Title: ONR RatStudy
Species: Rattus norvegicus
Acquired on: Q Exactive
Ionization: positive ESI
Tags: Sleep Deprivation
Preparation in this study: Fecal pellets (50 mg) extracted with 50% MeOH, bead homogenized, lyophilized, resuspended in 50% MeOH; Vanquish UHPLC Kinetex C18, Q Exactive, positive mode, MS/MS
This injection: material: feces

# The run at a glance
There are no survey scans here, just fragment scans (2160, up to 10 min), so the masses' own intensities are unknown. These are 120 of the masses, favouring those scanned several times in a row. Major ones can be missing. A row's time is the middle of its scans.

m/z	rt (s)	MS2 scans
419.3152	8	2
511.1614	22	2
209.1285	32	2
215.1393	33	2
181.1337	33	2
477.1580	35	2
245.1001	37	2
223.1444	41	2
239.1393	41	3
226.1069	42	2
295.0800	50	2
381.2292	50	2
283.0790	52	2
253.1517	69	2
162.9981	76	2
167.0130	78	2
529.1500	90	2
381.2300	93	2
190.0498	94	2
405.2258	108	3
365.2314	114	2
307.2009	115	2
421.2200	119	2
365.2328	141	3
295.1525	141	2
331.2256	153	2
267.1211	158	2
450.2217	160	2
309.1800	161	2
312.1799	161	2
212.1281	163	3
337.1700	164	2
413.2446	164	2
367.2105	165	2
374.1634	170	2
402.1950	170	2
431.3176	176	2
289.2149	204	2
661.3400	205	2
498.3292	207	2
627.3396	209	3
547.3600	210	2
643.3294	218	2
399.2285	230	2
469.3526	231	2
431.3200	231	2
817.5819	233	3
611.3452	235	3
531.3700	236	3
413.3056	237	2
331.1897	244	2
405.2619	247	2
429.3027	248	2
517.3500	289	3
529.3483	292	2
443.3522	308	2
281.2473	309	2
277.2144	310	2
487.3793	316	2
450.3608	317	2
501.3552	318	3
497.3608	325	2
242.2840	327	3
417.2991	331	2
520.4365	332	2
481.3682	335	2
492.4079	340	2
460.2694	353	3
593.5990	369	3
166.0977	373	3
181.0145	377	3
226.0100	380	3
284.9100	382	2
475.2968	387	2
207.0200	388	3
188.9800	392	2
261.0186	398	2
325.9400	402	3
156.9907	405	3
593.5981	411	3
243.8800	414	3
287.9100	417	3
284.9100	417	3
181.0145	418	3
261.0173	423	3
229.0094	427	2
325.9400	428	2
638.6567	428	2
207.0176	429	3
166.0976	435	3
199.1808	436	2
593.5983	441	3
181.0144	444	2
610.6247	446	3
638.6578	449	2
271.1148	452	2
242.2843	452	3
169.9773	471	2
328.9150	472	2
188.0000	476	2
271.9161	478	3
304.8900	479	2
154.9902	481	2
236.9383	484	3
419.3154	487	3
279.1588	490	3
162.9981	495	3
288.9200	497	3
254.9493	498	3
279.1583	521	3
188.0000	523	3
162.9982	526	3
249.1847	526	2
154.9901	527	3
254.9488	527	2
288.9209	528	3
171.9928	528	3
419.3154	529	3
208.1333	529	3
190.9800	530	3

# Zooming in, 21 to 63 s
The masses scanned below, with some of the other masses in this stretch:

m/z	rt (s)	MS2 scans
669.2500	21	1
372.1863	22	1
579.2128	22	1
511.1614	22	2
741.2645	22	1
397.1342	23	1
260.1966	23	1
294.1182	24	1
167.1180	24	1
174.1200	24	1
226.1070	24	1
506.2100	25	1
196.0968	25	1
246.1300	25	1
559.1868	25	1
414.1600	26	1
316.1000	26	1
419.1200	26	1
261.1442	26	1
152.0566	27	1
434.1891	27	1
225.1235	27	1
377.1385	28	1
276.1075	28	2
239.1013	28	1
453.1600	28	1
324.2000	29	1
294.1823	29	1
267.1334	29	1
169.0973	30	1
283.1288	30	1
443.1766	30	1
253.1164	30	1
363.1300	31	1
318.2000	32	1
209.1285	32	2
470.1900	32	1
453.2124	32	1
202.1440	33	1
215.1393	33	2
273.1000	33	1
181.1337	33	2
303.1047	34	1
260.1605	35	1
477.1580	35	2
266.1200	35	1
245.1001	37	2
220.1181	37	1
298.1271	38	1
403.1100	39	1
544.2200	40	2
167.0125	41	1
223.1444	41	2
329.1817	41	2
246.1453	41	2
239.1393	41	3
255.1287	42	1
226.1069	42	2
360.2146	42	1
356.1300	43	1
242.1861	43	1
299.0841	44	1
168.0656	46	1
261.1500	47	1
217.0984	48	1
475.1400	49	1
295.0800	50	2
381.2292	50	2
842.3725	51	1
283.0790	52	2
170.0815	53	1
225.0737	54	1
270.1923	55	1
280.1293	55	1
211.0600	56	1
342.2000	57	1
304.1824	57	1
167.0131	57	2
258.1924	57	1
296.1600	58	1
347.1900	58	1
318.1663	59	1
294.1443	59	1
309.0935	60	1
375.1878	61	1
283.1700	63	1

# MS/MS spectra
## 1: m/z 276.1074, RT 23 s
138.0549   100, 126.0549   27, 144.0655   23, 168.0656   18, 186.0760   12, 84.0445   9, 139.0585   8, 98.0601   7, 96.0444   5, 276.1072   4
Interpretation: [M+H-H2O]+ of C11H19NO8, probably N-Acetylmuramic Acid, CC(=O)NC1C(O)OC(CO)C(O)C1OC(C)C(=O)O. Class: Organooxygen compounds.
Chance of each structure: N-Acetylmuramic Acid, CC(=O)NC1C(O)OC(CO)C(O)C1OC(C)C(=O)O as [M+H-H2O]+, p=77%; CC(O)=NC1C2OCC(O2)C(O)C1OC(C)C(=O)O as [M+H]+, p=13%; other, p=10%
Annotated peaks: 84.0445 C4H6NO+; 96.0444 C5H6NO+; 98.0601 C5H8NO+; 126.0549 C6H8NO2+; 138.0549 C7H8NO2+; 144.0655 C6H10NO3+; 168.0656 C8H10NO3+; 186.0760 C8H12NO4+; 276.1072 C11H18NO7+ (precursor)

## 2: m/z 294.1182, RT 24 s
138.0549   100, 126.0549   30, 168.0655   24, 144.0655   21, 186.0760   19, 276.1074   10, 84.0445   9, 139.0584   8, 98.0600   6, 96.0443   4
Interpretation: Elutes with scan 1, and together they fit one molecule, C11H19NO8, as [M+H-H2O]+ there and [M+H]+ here. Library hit: N-Acetylmuramic Acid; C11H19NO8; [M+H]+; CC(=O)NC1C(O)OC(CO)C(O)C1OC(C)C(=O)O.
Annotated peaks: 84.0445 C4H6NO+; 96.0443 C5H6NO+; 98.0600 C5H8NO+; 126.0549 C6H8NO2+; 138.0549 C7H8NO2+; 144.0655 C6H10NO3+; 168.0655 C8H10NO3+; 186.0760 C8H12NO4+; 276.1074 C11H18NO7+

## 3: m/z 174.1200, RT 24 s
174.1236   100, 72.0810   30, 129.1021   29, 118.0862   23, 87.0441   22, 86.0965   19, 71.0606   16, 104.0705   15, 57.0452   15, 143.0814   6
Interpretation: Formula: undetermined. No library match.

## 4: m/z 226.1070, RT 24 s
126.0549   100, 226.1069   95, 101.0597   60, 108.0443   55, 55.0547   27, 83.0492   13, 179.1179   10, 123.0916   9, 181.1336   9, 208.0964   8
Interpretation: C11H16NO4+; most likely C11H15NO4 as [M+H]+. No structure assigned.
Chance of each structure for C11H15NO4 [M+H]+: 5-(3-hydroxy-2-methyl-4-oxo-1-pyridinyl)pentanoic acid, Cc1c(O)c(=O)ccn1CCCCC(=O)O, p=24%; other, p=76%
Annotated peaks: 55.0547 C4H7+; 83.0492 C5H7O+; 101.0597 C5H9O2+; 108.0443 C6H6NO+; 126.0549 C6H8NO2+; 208.0964 C11H14NO3+; 226.1069 C11H16NO4+ (precursor)

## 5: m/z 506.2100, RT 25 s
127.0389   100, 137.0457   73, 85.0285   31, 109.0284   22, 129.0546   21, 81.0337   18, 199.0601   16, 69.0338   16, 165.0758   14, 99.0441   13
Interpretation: Best ion formula, uncertain: C18H36NO15+.
Annotated peaks: 69.0338 C4H5O+; 81.0337 C5H5O+; 85.0285 C4H5O2+; 99.0441 C5H7O2+; 109.0284 C6H5O2+; 127.0389 C6H7O3+; 129.0546 C6H9O3+; 165.0758 C6H13O5+; 199.0601 C9H11O5+

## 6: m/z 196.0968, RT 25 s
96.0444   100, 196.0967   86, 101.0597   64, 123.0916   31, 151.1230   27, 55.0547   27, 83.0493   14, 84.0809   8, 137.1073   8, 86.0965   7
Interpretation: C10H14NO3+; most likely C10H13NO3 as [M+H]+. No structure assigned.
Chance of each structure for C10H13NO3 [M+H]+: 5-(4-oxo-1-pyridinyl)pentanoic acid, O=C(O)CCCCn1ccc(=O)cc1, p=10%; other, p=90%
Annotated peaks: 55.0547 C4H7+; 83.0493 C5H7O+; 84.0809 C5H10N+; 96.0444 C5H6NO+; 101.0597 C5H9O2+; 196.0967 C10H14NO3+ (precursor)

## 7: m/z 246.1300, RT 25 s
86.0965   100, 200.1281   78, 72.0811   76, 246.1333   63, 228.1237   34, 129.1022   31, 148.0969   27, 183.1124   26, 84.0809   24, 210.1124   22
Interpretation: Fragments with one fitting formula: 148.0969 C6H14NO3+, 86.0965 C5H12N+, 84.0809 C5H10N+, 72.0811 C4H10N+. Commonly read as 86.0965 (leucine or isoleucine immonium), 84.0809 (lysine or pipecolate immonium), though other structures fit. Formula: undetermined. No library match.

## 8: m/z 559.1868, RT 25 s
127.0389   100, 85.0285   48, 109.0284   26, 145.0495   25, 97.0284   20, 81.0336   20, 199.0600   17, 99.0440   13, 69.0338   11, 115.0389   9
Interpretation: C21H35O17+; most likely C21H34O17 as [M+H]+. No structure assigned.
Annotated peaks: 69.0338 C4H5O+; 81.0336 C5H5O+; 85.0285 C4H5O2+; 97.0284 C5H5O2+; 99.0440 C5H7O2+; 109.0284 C6H5O2+; 115.0389 C5H7O3+; 127.0389 C6H7O3+; 145.0495 C6H9O4+; 199.0600 C9H11O5+

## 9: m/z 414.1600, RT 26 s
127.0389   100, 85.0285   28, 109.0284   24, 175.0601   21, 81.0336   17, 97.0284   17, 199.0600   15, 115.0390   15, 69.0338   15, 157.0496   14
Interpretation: C15H28NO12+; most likely C15H24O12 as [M+NH4]+. No structure assigned.
Annotated peaks: 69.0338 C4H5O+; 81.0336 C5H5O+; 85.0285 C4H5O2+; 97.0284 C5H5O2+; 109.0284 C6H5O2+; 115.0390 C5H7O3+; 127.0389 C6H7O3+; 157.0496 C7H9O4+; 175.0601 C7H11O5+; 199.0600 C9H11O5+

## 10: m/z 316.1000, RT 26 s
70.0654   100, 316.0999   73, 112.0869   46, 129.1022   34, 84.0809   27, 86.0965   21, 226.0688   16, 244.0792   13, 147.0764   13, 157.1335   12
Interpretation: Tentatively N-Acetylmuramic Acid, CC(=O)NC1C(O)OC(CO)C(O)C1OC(C)C(=O)O (C11H19NO8, [M+Na]+). Another ion of the same compound would help confirm this.
Annotated peaks: 70.0654 C4H8N+; 84.0809 C5H10N+; 86.0965 C5H12N+; 226.0688 C8H13NNaO5+; 244.0792 C8H15NNaO6+; 316.0999 C11H19NNaO8+ (precursor)

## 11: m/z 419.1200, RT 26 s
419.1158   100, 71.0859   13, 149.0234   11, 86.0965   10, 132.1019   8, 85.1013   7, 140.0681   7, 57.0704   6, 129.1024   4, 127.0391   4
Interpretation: Fragments with one fitting formula: 86.0965 C5H12N+, 85.1013 C6H13+, 71.0859 C5H11+, 57.0704 C4H9+. Commonly read as 86.0965 (leucine or isoleucine immonium), though other structures fit. Candidate ion formulas, none certain: C18H19N4O8+, score 0.17. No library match.

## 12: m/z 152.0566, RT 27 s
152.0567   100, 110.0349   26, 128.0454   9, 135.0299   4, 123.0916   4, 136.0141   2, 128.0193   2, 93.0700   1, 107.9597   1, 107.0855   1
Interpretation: Best ion formula, uncertain: C5H6N5O+. This scan alone may not settle the call.
Annotated peaks: 110.0349 C4H4N3O+; 135.0299 C5H3N4O+; 152.0567 C5H6N5O+ (precursor)

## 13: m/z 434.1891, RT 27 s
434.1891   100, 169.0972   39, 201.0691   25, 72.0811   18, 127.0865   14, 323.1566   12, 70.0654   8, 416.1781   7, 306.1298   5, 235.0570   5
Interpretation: C17H32N5O4S2+; most likely C17H31N5O4S2 as [M+H]+. No structure assigned. Class: Carboxylic acids and derivatives.
Annotated peaks: 70.0654 C4H8N+; 72.0811 C4H10N+; 127.0865 C6H11N2O+; 169.0972 C8H13N2O2+; 306.1298 C12H24N3O2S2+; 323.1566 C12H27N4O2S2+; 416.1781 C17H30N5O3S2+; 434.1891 C17H32N5O4S2+ (precursor)

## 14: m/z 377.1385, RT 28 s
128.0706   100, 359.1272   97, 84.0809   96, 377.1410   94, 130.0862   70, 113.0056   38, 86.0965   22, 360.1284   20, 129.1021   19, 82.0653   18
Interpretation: Mass differences fit H2O to 359.1272. Fragments with one fitting formula: 86.0965 C5H12N+, 84.0809 C5H10N+, 82.0653 C5H8N+. Commonly read as 86.0965 (leucine or isoleucine immonium), 84.0809 (lysine or pipecolate immonium), though other structures fit. Formula: undetermined. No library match.

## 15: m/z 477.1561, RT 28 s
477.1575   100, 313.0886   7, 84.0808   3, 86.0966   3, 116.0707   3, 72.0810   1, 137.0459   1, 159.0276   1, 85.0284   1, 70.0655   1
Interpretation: Fragments with one fitting formula: 116.0707 C5H10NO2+, 86.0966 C5H12N+, 85.0284 C4H5O2+, 84.0808 C5H10N+, 72.0810 C4H10N+, 70.0655 C4H8N+. Commonly read as 86.0966 (leucine or isoleucine immonium), 84.0808 (lysine or pipecolate immonium), 70.0655 (proline immonium), though other structures fit. Formula: undetermined. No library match.

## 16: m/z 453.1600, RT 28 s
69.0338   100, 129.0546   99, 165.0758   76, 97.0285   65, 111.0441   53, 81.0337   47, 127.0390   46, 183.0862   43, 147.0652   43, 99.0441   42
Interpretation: Ion formula C18H29O13+; adduct and structure open.
Annotated peaks: 69.0338 C4H5O+; 81.0337 C5H5O+; 97.0285 C5H5O2+; 99.0441 C5H7O2+; 111.0441 C6H7O2+; 127.0390 C6H7O3+; 129.0546 C6H9O3+; 147.0652 C6H11O4+; 165.0758 C6H13O5+; 183.0862 C6H15O6+

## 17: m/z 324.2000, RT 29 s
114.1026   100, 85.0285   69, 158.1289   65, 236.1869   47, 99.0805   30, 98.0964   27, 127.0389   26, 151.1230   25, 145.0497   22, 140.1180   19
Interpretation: Fragments with one fitting formula: 151.1230 C9H15N2+, 98.0964 C6H12N+, 85.0285 C4H5O2+. Formula: undetermined. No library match.

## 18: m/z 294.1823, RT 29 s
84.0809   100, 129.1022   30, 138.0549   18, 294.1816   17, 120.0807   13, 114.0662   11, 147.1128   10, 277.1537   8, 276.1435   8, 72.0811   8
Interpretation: [M+H]+ of C15H23N3O3; a weak lead is Lysylphenylalanine, NCCCCC(N)C(=O)NC(Cc1ccccc1)C(=O)O or something close to it. Class: Carboxylic acids and derivatives.
Annotated peaks: 72.0811 C4H10N+; 84.0809 C5H10N+; 114.0662 C4H8N3O+; 120.0807 C8H10N+; 129.1022 C6H13N2O+; 138.0549 C7H8NO2+; 147.1128 C6H15N2O2+; 277.1537 C15H21N2O3+; 294.1816 C15H24N3O3+ (precursor)

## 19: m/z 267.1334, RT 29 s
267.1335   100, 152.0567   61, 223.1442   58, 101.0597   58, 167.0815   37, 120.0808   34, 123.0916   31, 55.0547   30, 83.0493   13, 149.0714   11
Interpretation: Best ion formula, uncertain: C13H19N2O4+. Another ion of the same compound would help confirm this.
Annotated peaks: 55.0547 C4H7+; 83.0493 C5H7O+; 101.0597 C5H9O2+; 120.0808 C8H10N+; 123.0916 C7H11N2+; 149.0714 C8H9N2O+; 167.0815 C8H11N2O2+; 223.1442 C12H19N2O2+; 267.1335 C13H19N2O4+ (precursor)

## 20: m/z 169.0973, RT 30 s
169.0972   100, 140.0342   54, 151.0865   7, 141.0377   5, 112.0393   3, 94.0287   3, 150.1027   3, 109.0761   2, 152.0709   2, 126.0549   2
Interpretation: C8H13N2O2+; most likely C8H12N2O2 as [M+H]+. No structure assigned.

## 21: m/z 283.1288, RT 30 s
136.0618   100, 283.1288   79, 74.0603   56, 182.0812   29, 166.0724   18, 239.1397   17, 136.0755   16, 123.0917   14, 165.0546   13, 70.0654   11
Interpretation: Ion formula C13H19N2O5+; adduct and structure open. Class: Carboxylic acids and derivatives.
Annotated peaks: 70.0654 C4H8N+; 74.0603 C3H8NO+; 123.0917 C7H11N2+; 136.0755 C8H10NO+; 165.0546 C9H9O3+; 182.0812 C9H12NO3+; 239.1397 C12H19N2O3+; 283.1288 C13H19N2O5+ (precursor)

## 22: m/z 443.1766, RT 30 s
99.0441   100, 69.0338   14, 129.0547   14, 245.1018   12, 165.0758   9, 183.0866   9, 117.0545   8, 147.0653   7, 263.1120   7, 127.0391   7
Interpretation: C18H27N4O9+; most likely C18H26N4O9 as [M+H]+. No structure assigned. Class: Polypeptides. This scan alone may not settle the call.
Chance of each structure for C18H26N4O9 [M+H]+: NC(CO)C(=O)NC(CO)C(=O)NC(CO)C(=O)NC(Cc1ccc(O)cc1)C(=O)O (in silico), p=17%; other, p=83%
Annotated peaks: 69.0338 C4H5O+; 99.0441 C5H7O2+; 117.0545 C5H9O3+; 127.0391 C6H7O3+; 129.0547 C6H9O3+; 147.0653 C6H11O4+; 165.0758 C6H13O5+; 263.1120 C11H19O7+

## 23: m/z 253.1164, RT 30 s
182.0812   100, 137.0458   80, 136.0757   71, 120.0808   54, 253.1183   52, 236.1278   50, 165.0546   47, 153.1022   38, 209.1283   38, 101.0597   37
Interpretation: C12H17N2O4+; most likely C12H16N2O4 as [M+H]+. No structure assigned.
Annotated peaks: 101.0597 C5H9O2+; 120.0808 C8H10N+; 136.0757 C8H10NO+; 153.1022 C8H13N2O+; 165.0546 C9H9O3+; 182.0812 C9H12NO3+; 209.1283 C11H17N2O2+; 253.1183 C12H17N2O4+ (precursor)

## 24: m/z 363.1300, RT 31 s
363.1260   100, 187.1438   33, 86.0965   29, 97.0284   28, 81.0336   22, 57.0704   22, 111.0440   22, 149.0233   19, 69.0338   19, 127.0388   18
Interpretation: Fragments with one fitting formula: 86.0965 C5H12N+, 69.0338 C4H5O+, 57.0704 C4H9+. Commonly read as 86.0965 (leucine or isoleucine immonium), though other structures fit. Candidate ion formulas, none certain: C16H19N4O6+, score 0.24. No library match.

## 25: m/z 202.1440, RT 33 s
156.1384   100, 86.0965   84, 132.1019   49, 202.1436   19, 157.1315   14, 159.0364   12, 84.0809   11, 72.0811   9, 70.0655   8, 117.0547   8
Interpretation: C10H20NO3+; most likely C10H19NO3 as [M+H]+. No structure assigned. Class: Carboxylic acids and derivatives.
Annotated peaks: 70.0655 C4H8N+; 72.0811 C4H10N+; 84.0809 C5H10N+; 86.0965 C5H12N+; 117.0547 C5H9O3+; 132.1019 C6H14NO2+; 156.1384 C9H18NO+; 202.1436 C10H20NO3+ (precursor)

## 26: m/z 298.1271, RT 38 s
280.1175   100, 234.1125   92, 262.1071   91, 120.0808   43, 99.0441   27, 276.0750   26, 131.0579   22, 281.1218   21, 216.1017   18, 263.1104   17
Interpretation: C14H20NO6+; most likely C14H19NO6 as [M+H]+. No structure assigned. Class: Carboxylic acids and derivatives.
Chance of each structure for C14H19NO6 [M+H]+: O=C(O)C(Cc1ccccc1)NCC(=O)C(O)C(O)CO, p=9%; O=C(O)C(Cc1ccccc1)NCC1(O)OCC(O)C1O, p=6%; other, p=85%
Annotated peaks: 99.0441 C5H7O2+; 120.0808 C8H10N+; 216.1017 C13H14NO2+; 234.1125 C13H16NO3+; 262.1071 C14H16NO4+; 280.1175 C14H18NO5+

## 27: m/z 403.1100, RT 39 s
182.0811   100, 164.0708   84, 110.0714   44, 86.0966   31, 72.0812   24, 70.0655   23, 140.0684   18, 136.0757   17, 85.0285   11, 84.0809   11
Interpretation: Fragments with one fitting formula: 86.0966 C5H12N+, 85.0285 C4H5O2+, 84.0809 C5H10N+, 72.0812 C4H10N+, 70.0655 C4H8N+. Commonly read as 86.0966 (leucine or isoleucine immonium), 70.0655 (proline immonium), though other structures fit. Candidate ion formulas, none certain: C14H19N4O10+, score 0.31. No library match.

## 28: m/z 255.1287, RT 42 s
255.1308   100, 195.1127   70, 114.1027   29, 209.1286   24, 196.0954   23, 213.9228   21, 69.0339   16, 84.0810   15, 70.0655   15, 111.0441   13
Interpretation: Fragments with one fitting formula: 84.0810 C5H10N+, 70.0655 C4H8N+. Commonly read as 84.0810 (lysine or pipecolate immonium), 70.0655 (proline immonium), though other structures fit. Formula: undetermined. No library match.

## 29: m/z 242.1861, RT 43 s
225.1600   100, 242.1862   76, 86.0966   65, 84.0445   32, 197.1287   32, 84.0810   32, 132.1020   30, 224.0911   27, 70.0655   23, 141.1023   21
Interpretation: Best ion formula, uncertain: C12H24N3O2+.
Chance of each structure for C12H23N3O2 [M+H]+: 3-(4-aminobutyl)-6-(2-methylpropyl)piperazine-2,5-dione, CC(C)CC1NC(=O)C(CCCCN)NC1=O, p=28%; 3-(4-aminobutyl)-6-[(2S)-butan-2-yl]piperazine-2,5-dione, CCC(C)C1NC(=O)C(CCCCN)NC1=O (in silico), p=4%; other, p=68%
Annotated peaks: 70.0655 C4H8N+; 84.0445 C4H6NO+; 84.0810 C5H10N+; 86.0966 C5H12N+; 132.1020 C6H14NO2+; 141.1023 C7H13N2O+; 197.1287 C10H17N2O2+; 225.1600 C12H21N2O2+; 242.1862 C12H24N3O2+ (precursor)

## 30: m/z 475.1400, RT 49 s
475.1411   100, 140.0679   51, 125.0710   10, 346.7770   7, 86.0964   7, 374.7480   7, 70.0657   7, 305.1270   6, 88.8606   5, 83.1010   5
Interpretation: Fragments with one fitting formula: 86.0964 C5H12N+, 70.0657 C4H8N+. Formula: undetermined. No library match.

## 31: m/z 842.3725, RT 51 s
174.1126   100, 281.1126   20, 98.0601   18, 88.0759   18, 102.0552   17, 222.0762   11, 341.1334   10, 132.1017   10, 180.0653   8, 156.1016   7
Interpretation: Fragments with one fitting formula: 102.0552 C4H8NO2+, 88.0759 C4H10NO+. Formula: undetermined. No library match.

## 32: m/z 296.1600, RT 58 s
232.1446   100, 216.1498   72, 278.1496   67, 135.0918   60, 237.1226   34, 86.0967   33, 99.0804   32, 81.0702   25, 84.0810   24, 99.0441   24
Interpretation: Ion C14H22N3O4+; neutral C14H21N3O4, RDBE 6; structure open.
Annotated peaks: 81.0702 C6H9+; 84.0810 C5H10N+; 86.0967 C5H12N+; 99.0441 C5H7O2+; 99.0804 C6H11O+; 135.0918 C8H11N2+; 216.1498 C13H18N3+; 232.1446 C13H18N3O+; 237.1226 C12H17N2O3+; 278.1496 C14H20N3O3+

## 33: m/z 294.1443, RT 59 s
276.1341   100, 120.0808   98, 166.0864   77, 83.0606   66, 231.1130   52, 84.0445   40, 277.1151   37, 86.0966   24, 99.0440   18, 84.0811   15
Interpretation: Ion formula C14H20N3O4+; adduct and structure open. Class: Carboxylic acids and derivatives.
Annotated peaks: 83.0606 C4H7N2+; 84.0445 C4H6NO+; 84.0811 C5H10N+; 86.0966 C5H12N+; 99.0440 C5H7O2+; 120.0808 C8H10N+; 166.0864 C9H12NO2+; 231.1130 C13H15N2O2+; 276.1341 C14H18N3O3+

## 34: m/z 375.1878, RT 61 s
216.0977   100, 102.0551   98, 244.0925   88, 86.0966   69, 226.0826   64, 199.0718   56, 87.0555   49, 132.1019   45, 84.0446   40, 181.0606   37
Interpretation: C15H27N4O7+; most likely C15H26N4O7 as [M+H]+. No structure assigned.
Chance of each structure for C15H26N4O7 [M+H]+: Asn-Glu-Ile, CCC(C)C(NC(=O)C(CCC(=O)O)NC(=O)C(N)CC(N)=O)C(=O)O, p=7%; Asn-Glu-Leu, CC(C)CC(NC(=O)C(CCC(=O)O)NC(=O)C(N)CC(N)=O)C(=O)O, p=6%; other, p=87%
Annotated peaks: 84.0446 C4H6NO+; 86.0966 C5H12N+; 87.0555 C3H7N2O+; 102.0551 C4H8NO2+; 132.1019 C6H14NO2+; 181.0606 C8H9N2O3+; 199.0718 C8H11N2O4+; 216.0977 C8H14N3O4+; 226.0826 C9H12N3O4+; 244.0925 C9H14N3O5+

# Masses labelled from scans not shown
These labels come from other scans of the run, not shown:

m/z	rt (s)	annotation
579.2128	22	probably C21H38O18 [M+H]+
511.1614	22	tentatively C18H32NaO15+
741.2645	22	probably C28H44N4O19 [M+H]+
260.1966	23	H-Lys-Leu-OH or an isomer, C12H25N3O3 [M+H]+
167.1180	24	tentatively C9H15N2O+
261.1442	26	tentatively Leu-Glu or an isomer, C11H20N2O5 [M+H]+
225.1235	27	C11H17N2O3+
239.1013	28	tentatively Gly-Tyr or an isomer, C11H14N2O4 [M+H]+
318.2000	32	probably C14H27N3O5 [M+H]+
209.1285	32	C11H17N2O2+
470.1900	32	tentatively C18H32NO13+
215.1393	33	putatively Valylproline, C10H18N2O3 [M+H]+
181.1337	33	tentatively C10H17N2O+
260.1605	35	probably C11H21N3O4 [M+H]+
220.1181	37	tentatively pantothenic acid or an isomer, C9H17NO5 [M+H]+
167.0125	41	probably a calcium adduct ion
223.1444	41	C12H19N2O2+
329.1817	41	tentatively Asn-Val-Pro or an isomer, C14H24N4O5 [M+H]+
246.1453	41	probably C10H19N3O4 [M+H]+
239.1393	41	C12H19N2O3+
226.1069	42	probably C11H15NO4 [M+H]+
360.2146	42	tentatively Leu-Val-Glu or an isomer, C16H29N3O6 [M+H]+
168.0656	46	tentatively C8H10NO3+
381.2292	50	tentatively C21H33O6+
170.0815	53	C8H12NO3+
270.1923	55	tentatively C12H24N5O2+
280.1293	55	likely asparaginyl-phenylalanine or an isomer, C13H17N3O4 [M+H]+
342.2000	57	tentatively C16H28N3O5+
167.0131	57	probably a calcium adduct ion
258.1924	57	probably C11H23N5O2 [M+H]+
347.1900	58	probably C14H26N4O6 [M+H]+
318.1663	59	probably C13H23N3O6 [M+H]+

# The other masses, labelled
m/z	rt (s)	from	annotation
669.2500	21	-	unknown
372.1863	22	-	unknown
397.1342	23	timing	probably [M+H]+ of the molecule that gives 414.1600 (C15H24O12)
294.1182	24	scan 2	putatively N-Acetylmuramic Acid, C11H19NO8 [M+H]+
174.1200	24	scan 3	unknown
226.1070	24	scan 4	probably C11H15NO4 [M+H]+
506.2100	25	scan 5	tentatively C18H36NO15+
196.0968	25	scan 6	probably C10H13NO3 [M+H]+
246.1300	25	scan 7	unknown
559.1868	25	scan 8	probably C21H34O17 [M+H]+
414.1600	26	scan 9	probably C15H24O12 [M+NH4]+
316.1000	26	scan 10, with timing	probably [M+Na]+ of the molecule that gives 294.1182 (putatively N-Acetylmuramic Acid)
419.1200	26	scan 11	unknown
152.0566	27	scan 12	tentatively C5H6N5O+
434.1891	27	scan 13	probably C17H31N5O4S2 [M+H]+
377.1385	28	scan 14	unknown
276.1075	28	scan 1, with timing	probably [M+H-H2O]+ of the molecule that gives 294.1182 (putatively N-Acetylmuramic Acid)
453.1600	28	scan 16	C18H29O13+
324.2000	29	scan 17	unknown
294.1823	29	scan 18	tentatively Lysylphenylalanine or an isomer, C15H23N3O3 [M+H]+
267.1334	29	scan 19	tentatively C13H19N2O4+
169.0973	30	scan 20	probably C8H12N2O2 [M+H]+
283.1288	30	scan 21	C13H19N2O5+
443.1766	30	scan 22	probably C18H26N4O9 [M+H]+
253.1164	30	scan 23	probably C12H16N2O4 [M+H]+
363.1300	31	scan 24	unknown
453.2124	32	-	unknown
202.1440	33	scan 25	probably C10H19NO3 [M+H]+
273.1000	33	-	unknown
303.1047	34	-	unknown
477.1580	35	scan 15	unknown
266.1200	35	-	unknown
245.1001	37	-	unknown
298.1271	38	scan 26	probably C14H19NO6 [M+H]+
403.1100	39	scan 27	unknown
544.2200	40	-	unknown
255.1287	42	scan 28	unknown
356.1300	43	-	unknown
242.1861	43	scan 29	tentatively C12H24N3O2+
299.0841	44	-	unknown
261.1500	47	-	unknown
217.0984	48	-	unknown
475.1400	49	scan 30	unknown
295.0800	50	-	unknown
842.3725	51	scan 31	unknown
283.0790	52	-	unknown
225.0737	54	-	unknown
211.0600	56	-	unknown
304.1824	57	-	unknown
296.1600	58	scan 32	C14H22N3O4+
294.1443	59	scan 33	C14H20N3O4+
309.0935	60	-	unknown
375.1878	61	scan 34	probably C15H26N4O7 [M+H]+
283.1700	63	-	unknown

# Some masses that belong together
- At 24 s, 3 masses probably come from one molecule, putatively N-Acetylmuramic Acid (C11H19NO8): 294.1182 [M+H]+, 316.1000 [M+Na]+ and 276.1075 [M+H-H2O]+.
- At 26 s, 2 masses probably come from one molecule, C15H24O12: 414.1600 [M+NH4]+ and 397.1342 [M+H]+.